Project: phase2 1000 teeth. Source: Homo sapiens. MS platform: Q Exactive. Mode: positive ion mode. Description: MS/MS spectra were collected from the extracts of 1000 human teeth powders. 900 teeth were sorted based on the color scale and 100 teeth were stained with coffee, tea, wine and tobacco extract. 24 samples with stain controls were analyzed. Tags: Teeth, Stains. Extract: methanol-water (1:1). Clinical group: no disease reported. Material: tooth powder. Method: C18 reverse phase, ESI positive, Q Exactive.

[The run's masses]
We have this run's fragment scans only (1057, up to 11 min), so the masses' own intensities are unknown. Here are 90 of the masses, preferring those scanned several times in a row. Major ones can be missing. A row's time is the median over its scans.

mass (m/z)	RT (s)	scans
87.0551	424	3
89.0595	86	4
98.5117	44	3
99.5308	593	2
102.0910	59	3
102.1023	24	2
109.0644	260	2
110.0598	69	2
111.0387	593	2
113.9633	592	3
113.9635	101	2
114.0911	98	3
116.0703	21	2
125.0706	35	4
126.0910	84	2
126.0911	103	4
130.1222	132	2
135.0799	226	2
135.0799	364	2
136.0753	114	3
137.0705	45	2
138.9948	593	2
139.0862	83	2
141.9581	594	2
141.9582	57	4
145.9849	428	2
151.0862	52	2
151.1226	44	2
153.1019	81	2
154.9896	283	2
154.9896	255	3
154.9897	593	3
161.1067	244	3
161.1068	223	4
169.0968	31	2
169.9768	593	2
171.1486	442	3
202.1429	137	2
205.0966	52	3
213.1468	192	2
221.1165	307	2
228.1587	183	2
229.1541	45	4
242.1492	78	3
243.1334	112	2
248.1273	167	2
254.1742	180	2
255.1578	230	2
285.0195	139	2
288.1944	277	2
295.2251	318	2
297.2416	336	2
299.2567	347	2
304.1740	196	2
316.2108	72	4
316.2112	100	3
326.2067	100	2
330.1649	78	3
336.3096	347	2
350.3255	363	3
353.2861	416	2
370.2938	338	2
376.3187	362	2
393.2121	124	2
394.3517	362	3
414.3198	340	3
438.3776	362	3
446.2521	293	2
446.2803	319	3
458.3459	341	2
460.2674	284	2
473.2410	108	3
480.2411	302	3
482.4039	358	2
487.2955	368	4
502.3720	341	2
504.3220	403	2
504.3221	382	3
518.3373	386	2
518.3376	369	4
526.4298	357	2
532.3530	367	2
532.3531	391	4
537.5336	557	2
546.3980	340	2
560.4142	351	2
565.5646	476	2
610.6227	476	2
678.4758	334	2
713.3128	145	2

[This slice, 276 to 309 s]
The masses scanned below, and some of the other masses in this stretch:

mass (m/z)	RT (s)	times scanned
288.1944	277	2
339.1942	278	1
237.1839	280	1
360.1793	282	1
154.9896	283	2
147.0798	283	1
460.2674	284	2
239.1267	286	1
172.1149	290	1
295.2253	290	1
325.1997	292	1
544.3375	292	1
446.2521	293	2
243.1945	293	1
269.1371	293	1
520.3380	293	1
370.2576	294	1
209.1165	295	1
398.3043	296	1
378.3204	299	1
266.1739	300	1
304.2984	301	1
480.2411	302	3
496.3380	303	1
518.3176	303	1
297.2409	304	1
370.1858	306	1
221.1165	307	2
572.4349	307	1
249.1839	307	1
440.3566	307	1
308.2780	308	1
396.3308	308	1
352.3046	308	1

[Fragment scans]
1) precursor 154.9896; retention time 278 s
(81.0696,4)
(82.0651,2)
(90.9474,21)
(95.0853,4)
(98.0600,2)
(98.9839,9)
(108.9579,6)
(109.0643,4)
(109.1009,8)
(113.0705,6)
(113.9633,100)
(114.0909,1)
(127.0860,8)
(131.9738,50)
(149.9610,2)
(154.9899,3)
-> Likely inorganic or metal-containing ion.

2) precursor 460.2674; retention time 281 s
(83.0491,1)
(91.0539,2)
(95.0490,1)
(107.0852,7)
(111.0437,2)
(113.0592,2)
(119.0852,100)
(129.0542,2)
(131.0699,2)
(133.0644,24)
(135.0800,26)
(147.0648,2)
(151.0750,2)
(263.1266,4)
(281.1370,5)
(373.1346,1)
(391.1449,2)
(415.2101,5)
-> C26H38NO6+; most likely C26H34O6 as [M+NH4]+. No structure assigned. A better scan would help confirm this.
Peaks:
- 107.0852 C8H11+
- 119.0852 C9H11+
- 133.0644 C9H9O+
- 135.0800 C9H11O+
- 263.1266 C15H19O4+
- 281.1370 C15H21O5+
- 415.2101 C24H31O6+ loss of C2H7N

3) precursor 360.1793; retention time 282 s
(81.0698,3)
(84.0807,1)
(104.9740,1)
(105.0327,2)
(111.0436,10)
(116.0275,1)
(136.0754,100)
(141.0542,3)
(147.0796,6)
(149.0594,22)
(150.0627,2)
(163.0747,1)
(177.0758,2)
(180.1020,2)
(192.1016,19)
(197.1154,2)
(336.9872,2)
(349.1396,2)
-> Tentative composition C20H26NO5+.
Peaks:
- 111.0436 C6H7O2+
- 136.0754 C8H10NO+
- 147.0796 C10H11O+
- 149.0594 C9H9O2+
- 192.1016 C11H14NO2+

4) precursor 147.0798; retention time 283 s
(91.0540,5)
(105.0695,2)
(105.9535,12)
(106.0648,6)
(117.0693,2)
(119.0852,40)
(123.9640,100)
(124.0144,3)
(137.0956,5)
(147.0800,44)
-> Tentative composition C10H11O+. Much of the strong signal is not assigned to this ion.

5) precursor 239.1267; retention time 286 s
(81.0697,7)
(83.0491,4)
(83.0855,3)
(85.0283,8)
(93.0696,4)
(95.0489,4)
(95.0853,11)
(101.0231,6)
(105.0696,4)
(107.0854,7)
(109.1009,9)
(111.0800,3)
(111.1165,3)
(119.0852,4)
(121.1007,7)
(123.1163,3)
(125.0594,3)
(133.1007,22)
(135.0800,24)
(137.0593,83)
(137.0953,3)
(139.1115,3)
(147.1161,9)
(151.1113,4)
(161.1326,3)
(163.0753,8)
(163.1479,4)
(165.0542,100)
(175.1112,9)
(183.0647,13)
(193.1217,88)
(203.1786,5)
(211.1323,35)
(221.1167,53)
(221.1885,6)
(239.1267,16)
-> C13H19O4+; most likely C13H18O4 as [M+H]+. No structure assigned.
Peaks:
- 81.0697 C6H9+
- 85.0283 C4H5O2+
- 95.0853 C7H11+
- 101.0231 C4H5O3+
- 107.0854 C8H11+
- 109.1009 C8H13+
- 121.1007 C9H13+
- 133.1007 C10H13+
- 135.0800 C9H11O+
- 137.0593 C8H9O2+
- 147.1161 C11H15+ loss of C2H4O4
- 163.0753 C10H11O2+ loss of C3H8O2
- 165.0542 C9H9O3+ loss of C4H10O
- 175.1112 C12H15O+ loss of CH2O2 + H2O
- 183.0647 C9H11O4+ loss of C4H8
- 193.1217 C12H17O2+ loss of CH2O2
- 211.1323 C12H19O3+ loss of CO
- 221.1167 C13H17O3+ loss of H2O
- 239.1267 C13H19O4+ precursor

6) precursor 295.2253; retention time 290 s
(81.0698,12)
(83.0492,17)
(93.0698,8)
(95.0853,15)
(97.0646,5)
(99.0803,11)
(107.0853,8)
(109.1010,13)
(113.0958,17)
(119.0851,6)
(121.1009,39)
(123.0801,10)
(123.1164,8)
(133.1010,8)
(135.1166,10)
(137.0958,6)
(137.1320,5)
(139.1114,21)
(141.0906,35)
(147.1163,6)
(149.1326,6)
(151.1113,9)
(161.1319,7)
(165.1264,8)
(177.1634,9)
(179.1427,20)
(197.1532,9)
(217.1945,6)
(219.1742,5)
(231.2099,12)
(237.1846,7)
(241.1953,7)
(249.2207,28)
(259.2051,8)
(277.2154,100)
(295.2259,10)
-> Composition C18H31O3+; not identified further.
Peaks:
- 81.0698 C6H9+
- 83.0492 C5H7O+
- 93.0698 C7H9+
- 95.0853 C7H11+
- 97.0646 C6H9O+
- 99.0803 C6H11O+
- 107.0853 C8H11+
- 109.1010 C8H13+
- 113.0958 C7H13O+
- 119.0851 C9H11+
- 121.1009 C9H13+
- 123.0801 C8H11O+
- 123.1164 C9H15+
- 133.1010 C10H13+
- 135.1166 C10H15+
- 137.0958 C9H13O+
- 137.1320 C10H17+
- 139.1114 C9H15O+
- 141.0906 C8H13O2+
- 147.1163 C11H15+
- 149.1326 C11H17+
- 151.1113 C10H15O+
- 161.1319 C12H17+
- 165.1264 C11H17O+
- 177.1634 C13H21+
- 179.1427 C12H19O+
- 197.1532 C12H21O2+ loss of C6H10O
- 217.1945 C16H25+ loss of C2H6O3
- 219.1742 C15H23O+ loss of C3H8O2
- 231.2099 C17H27+ loss of CH2O2 + H2O
- 237.1846 C15H25O2+ loss of C3H6O
- 241.1953 C18H25+ loss of 3 H2O
- 249.2207 C17H29O+ loss of CH2O2
- 259.2051 C18H27O+ loss of 2 H2O
- 277.2154 C18H29O2+ loss of H2O
- 295.2259 C18H31O3+ precursor

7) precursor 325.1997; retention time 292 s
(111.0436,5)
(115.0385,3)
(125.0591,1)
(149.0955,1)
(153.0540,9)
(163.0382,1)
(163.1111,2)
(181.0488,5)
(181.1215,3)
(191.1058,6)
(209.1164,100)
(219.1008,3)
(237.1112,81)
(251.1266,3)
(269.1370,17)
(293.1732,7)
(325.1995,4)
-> Tentative composition C18H29O5+.
Peaks:
- 111.0436 C6H7O2+
- 153.0540 C8H9O3+
- 181.0488 C9H9O4+
- 191.1058 C12H15O2+
- 209.1164 C12H17O3+
- 237.1112 C13H17O4+ loss of C5H12O
- 269.1370 C14H21O5+ loss of C4H8
- 293.1732 C17H25O4+ loss of CH4O
- 325.1995 C18H29O5+ precursor

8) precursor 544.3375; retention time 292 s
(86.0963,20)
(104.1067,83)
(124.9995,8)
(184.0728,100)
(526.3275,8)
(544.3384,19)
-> [M+H]+ of LPC 20:4, C28H50NO7P (rule-based lipid annotation).
Peaks:
- 86.0963 C5H12N+
- 104.1067 C5H14NO+
- 124.9995 C2H6O4P+
- 184.0728 C5H15NO4P+
- 526.3275 C28H49NO6P+ loss of H2O
- 544.3384 C28H51NO7P+ precursor

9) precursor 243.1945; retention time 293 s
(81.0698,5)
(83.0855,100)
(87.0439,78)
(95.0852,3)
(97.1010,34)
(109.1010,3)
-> Composition C14H27O3+; not identified further.
Peaks:
- 81.0698 C6H9+
- 83.0855 C6H11+
- 87.0439 C4H7O2+
- 97.1010 C7H13+

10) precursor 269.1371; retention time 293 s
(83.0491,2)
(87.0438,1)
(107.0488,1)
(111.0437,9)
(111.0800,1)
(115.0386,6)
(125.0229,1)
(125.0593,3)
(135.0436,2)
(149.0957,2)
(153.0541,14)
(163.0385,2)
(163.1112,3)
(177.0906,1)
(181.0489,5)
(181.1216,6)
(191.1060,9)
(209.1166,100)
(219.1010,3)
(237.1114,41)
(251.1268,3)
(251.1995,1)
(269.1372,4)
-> Composition C14H21O5+; not identified further.
Peaks:
- 111.0437 C6H7O2+
- 115.0386 C5H7O3+
- 153.0541 C8H9O3+
- 181.0489 C9H9O4+ loss of C5H12O
- 181.1216 C11H17O2+ loss of C3H4O3
- 191.1060 C12H15O2+ loss of C2H6O3
- 209.1166 C12H17O3+ loss of C2H4O2
- 237.1114 C13H17O4+ loss of CH4O
- 269.1372 C14H21O5+ precursor

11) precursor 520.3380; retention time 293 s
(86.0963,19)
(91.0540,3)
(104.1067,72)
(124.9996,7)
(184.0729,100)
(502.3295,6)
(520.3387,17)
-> Fragments are those of a lysophosphatidylcholine. Mass fits LPC 18:2, C26H50NO7P, as [M+H]+.
Peaks:
- 86.0963 C5H12N+
- 104.1067 C5H14NO+
- 124.9996 C2H6O4P+
- 184.0729 C5H15NO4P+
- 502.3295 C26H49NO6P+ loss of H2O
- 520.3387 C26H51NO7P+ precursor

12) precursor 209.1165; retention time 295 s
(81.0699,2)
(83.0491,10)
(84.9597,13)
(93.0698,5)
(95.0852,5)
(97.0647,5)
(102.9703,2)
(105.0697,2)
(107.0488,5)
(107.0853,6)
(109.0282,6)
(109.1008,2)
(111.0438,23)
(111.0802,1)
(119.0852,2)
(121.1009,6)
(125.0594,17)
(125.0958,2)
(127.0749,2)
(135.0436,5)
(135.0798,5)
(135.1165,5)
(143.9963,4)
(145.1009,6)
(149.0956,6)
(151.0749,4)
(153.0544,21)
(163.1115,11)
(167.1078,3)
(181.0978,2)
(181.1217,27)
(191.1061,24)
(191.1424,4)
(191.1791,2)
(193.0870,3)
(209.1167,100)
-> Composition C12H17O3+; not identified further.
Peaks:
- 81.0699 C6H9+
- 83.0491 C5H7O+
- 93.0698 C7H9+
- 95.0852 C7H11+
- 97.0647 C6H9O+
- 105.0697 C8H9+
- 107.0488 C7H7O+
- 107.0853 C8H11+
- 109.0282 C6H5O2+
- 109.1008 C8H13+
- 111.0438 C6H7O2+ loss of C6H10O
- 111.0802 C7H11O+ loss of C5H6O2
- 119.0852 C9H11+ loss of C3H6O3
- 121.1009 C9H13+ loss of C3H4O3
- 125.0594 C7H9O2+ loss of C5H8O
- 125.0958 C8H13O+ loss of C4H4O2
- 127.0749 C7H11O2+ loss of C5H6O
- 135.0436 C8H7O2+ loss of C4H10O
- 135.0798 C9H11O+ loss of C3H6O2
- 135.1165 C10H15+ loss of C2H2O3
- 145.1009 C11H13+ loss of CH2O2 + H2O
- 149.0956 C10H13O+ loss of C2H4O2
- 151.0749 C9H11O2+ loss of C3H6O
- 153.0544 C8H9O3+ loss of C4H8
- 163.1115 C11H15O+ loss of CH2O2
- 181.1217 C11H17O2+ loss of CO
- 191.1061 C12H15O2+ loss of H2O
- 209.1167 C12H17O3+ precursor

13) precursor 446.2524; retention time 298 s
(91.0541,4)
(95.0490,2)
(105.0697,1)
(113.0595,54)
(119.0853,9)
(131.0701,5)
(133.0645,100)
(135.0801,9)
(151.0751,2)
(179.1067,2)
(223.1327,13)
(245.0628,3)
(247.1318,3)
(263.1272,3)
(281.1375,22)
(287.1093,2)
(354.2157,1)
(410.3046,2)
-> Composition C25H36NO6+; not identified further.
Peaks:
- 113.0595 C6H9O2+
- 119.0853 C9H11+
- 131.0701 C6H11O3+
- 133.0645 C9H9O+
- 135.0801 C9H11O+
- 223.1327 C13H19O3+
- 281.1375 C15H21O5+

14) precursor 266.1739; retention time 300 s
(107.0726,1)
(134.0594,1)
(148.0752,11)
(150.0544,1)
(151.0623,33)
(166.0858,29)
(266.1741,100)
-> C15H24NO3+; most likely C15H23NO3 as [M+H]+. No structure assigned.
Peaks:
- 148.0752 C9H10NO+
- 151.0623 C8H9NO2+•
- 166.0858 C9H12NO2+
- 266.1741 C15H24NO3+ precursor
Structure candidates for C15H23NO3 [M+H]+, most likely first:
- 2-butoxyethyl 4-(dimethylamino)benzoate, CCCCOCCOC(=O)c1ccc(N(C)C)cc1: 0.46
- 6-hydroxyhexyl 4-(dimethylamino)benzoate, CN(C)c1ccc(C(=O)OCCCCCCO)cc1: 0.23
- other: 0.31

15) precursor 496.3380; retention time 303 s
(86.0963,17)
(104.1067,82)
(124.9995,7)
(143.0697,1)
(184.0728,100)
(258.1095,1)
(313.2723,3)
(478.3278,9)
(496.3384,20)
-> LPC 16:0, C24H50NO7P, [M+H]+; lysophosphatidylcholine by its class-specific fragments.
Peaks:
- 86.0963 C5H12N+
- 104.1067 C5H14NO+
- 124.9995 C2H6O4P+
- 184.0728 C5H15NO4P+
- 478.3278 C24H49NO6P+ loss of H2O
- 496.3384 C24H51NO7P+ precursor

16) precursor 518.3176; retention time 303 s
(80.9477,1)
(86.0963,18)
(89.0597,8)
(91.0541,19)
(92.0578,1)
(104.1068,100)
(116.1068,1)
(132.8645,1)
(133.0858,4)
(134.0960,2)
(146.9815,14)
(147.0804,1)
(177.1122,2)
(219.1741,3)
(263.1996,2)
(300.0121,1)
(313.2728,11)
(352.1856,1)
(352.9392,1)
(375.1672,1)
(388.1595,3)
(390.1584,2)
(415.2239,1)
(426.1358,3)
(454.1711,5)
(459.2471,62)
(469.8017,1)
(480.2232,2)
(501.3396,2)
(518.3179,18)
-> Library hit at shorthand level: LPC 16:0 | C24H50NO7P | [M+Na]+. The spectrum gives chain length, not branching or attachment site.
Peaks:
- 86.0963 C5H12N+
- 104.1068 C5H14NO+
- 146.9815 C2H5NaO4P+
- 313.2728 C19H37O3+
- 459.2471 C21H41NaO7P+ loss of C3H9N
- 518.3179 C24H50NNaO7P+ precursor

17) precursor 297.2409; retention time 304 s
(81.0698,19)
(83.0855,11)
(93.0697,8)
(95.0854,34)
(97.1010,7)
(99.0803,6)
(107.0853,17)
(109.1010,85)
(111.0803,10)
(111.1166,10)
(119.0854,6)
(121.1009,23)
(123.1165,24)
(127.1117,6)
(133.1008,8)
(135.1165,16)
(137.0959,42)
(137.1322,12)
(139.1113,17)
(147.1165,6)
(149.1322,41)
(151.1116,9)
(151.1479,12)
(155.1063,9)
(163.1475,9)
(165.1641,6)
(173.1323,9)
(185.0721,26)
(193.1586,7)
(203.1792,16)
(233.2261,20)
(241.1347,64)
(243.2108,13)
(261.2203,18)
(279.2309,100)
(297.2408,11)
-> Composition C18H33O3+; not identified further.
Peaks:
- 81.0698 C6H9+
- 83.0855 C6H11+
- 93.0697 C7H9+
- 95.0854 C7H11+
- 97.1010 C7H13+
- 99.0803 C6H11O+
- 107.0853 C8H11+
- 109.1010 C8H13+
- 111.0803 C7H11O+
- 111.1166 C8H15+
- 119.0854 C9H11+
- 121.1009 C9H13+
- 123.1165 C9H15+
- 127.1117 C8H15O+
- 133.1008 C10H13+
- 135.1165 C10H15+
- 137.0959 C9H13O+
- 137.1322 C10H17+
- 139.1113 C9H15O+
- 147.1165 C11H15+
- 149.1322 C11H17+
- 151.1116 C10H15O+
- 151.1479 C11H19+
- 155.1063 C9H15O2+
- 163.1475 C12H19+
- 165.1641 C12H21+
- 193.1586 C13H21O+
- 203.1792 C15H23+
- 233.2261 C17H29+ loss of CH2O2 + H2O
- 243.2108 C18H27+ loss of 3 H2O
- 261.2203 C18H29O+ loss of 2 H2O
- 279.2309 C18H31O2+ loss of H2O
- 297.2408 C18H33O3+ precursor

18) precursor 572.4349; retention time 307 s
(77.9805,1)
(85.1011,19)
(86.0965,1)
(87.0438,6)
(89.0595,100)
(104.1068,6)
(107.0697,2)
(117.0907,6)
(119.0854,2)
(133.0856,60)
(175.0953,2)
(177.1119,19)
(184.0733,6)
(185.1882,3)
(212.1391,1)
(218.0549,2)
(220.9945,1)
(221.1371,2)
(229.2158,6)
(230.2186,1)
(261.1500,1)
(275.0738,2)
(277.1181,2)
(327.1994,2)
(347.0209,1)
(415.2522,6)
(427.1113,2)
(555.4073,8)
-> Composition C28H62NO10+; not identified further.
Peaks:
- 85.1011 C6H13+
- 87.0438 C4H7O2+
- 89.0595 C4H9O2+
- 117.0907 C6H13O2+
- 133.0856 C6H13O3+
- 177.1119 C8H17O4+
- 229.2158 C14H29O2+
- 415.2522 C18H39O10+
- 555.4073 C28H59O10+ loss of NH3

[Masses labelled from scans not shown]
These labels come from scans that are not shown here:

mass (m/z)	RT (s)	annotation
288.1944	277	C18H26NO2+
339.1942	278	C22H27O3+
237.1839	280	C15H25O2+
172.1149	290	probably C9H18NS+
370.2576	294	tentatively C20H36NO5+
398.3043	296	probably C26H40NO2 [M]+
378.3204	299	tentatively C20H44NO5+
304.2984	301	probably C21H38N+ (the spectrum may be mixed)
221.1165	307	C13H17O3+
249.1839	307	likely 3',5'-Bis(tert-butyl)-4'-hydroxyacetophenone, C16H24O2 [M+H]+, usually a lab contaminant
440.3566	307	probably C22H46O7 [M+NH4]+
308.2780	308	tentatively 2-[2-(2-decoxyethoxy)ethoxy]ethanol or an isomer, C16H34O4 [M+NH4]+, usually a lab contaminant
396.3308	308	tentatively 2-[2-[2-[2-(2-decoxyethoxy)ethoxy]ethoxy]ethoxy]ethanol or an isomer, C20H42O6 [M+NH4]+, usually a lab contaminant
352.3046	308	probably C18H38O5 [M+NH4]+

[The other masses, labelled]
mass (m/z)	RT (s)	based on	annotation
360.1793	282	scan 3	tentatively C20H26NO5+
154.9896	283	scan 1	probably an inorganic or metal-containing ion
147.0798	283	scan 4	tentatively C10H11O+ (the spectrum may be mixed)
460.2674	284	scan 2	probably C26H34O6 [M+NH4]+
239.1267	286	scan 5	probably C13H18O4 [M+H]+
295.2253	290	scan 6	C18H31O3+
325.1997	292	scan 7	tentatively C18H29O5+
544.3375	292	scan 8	LPC 20:4, C28H50NO7P [M+H]+
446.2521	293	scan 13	C25H36NO6+
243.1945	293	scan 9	C14H27O3+
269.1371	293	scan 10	C14H21O5+
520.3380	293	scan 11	LPC 18:2, C26H50NO7P [M+H]+
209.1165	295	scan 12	C12H17O3+
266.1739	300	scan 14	probably C15H23NO3 [M+H]+
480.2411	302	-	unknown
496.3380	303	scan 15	LPC 16:0, C24H50NO7P [M+H]+
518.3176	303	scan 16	putatively LPC 16:0, C24H50NO7P [M+Na]+
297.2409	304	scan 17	C18H33O3+
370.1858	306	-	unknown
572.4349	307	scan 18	C28H62NO10+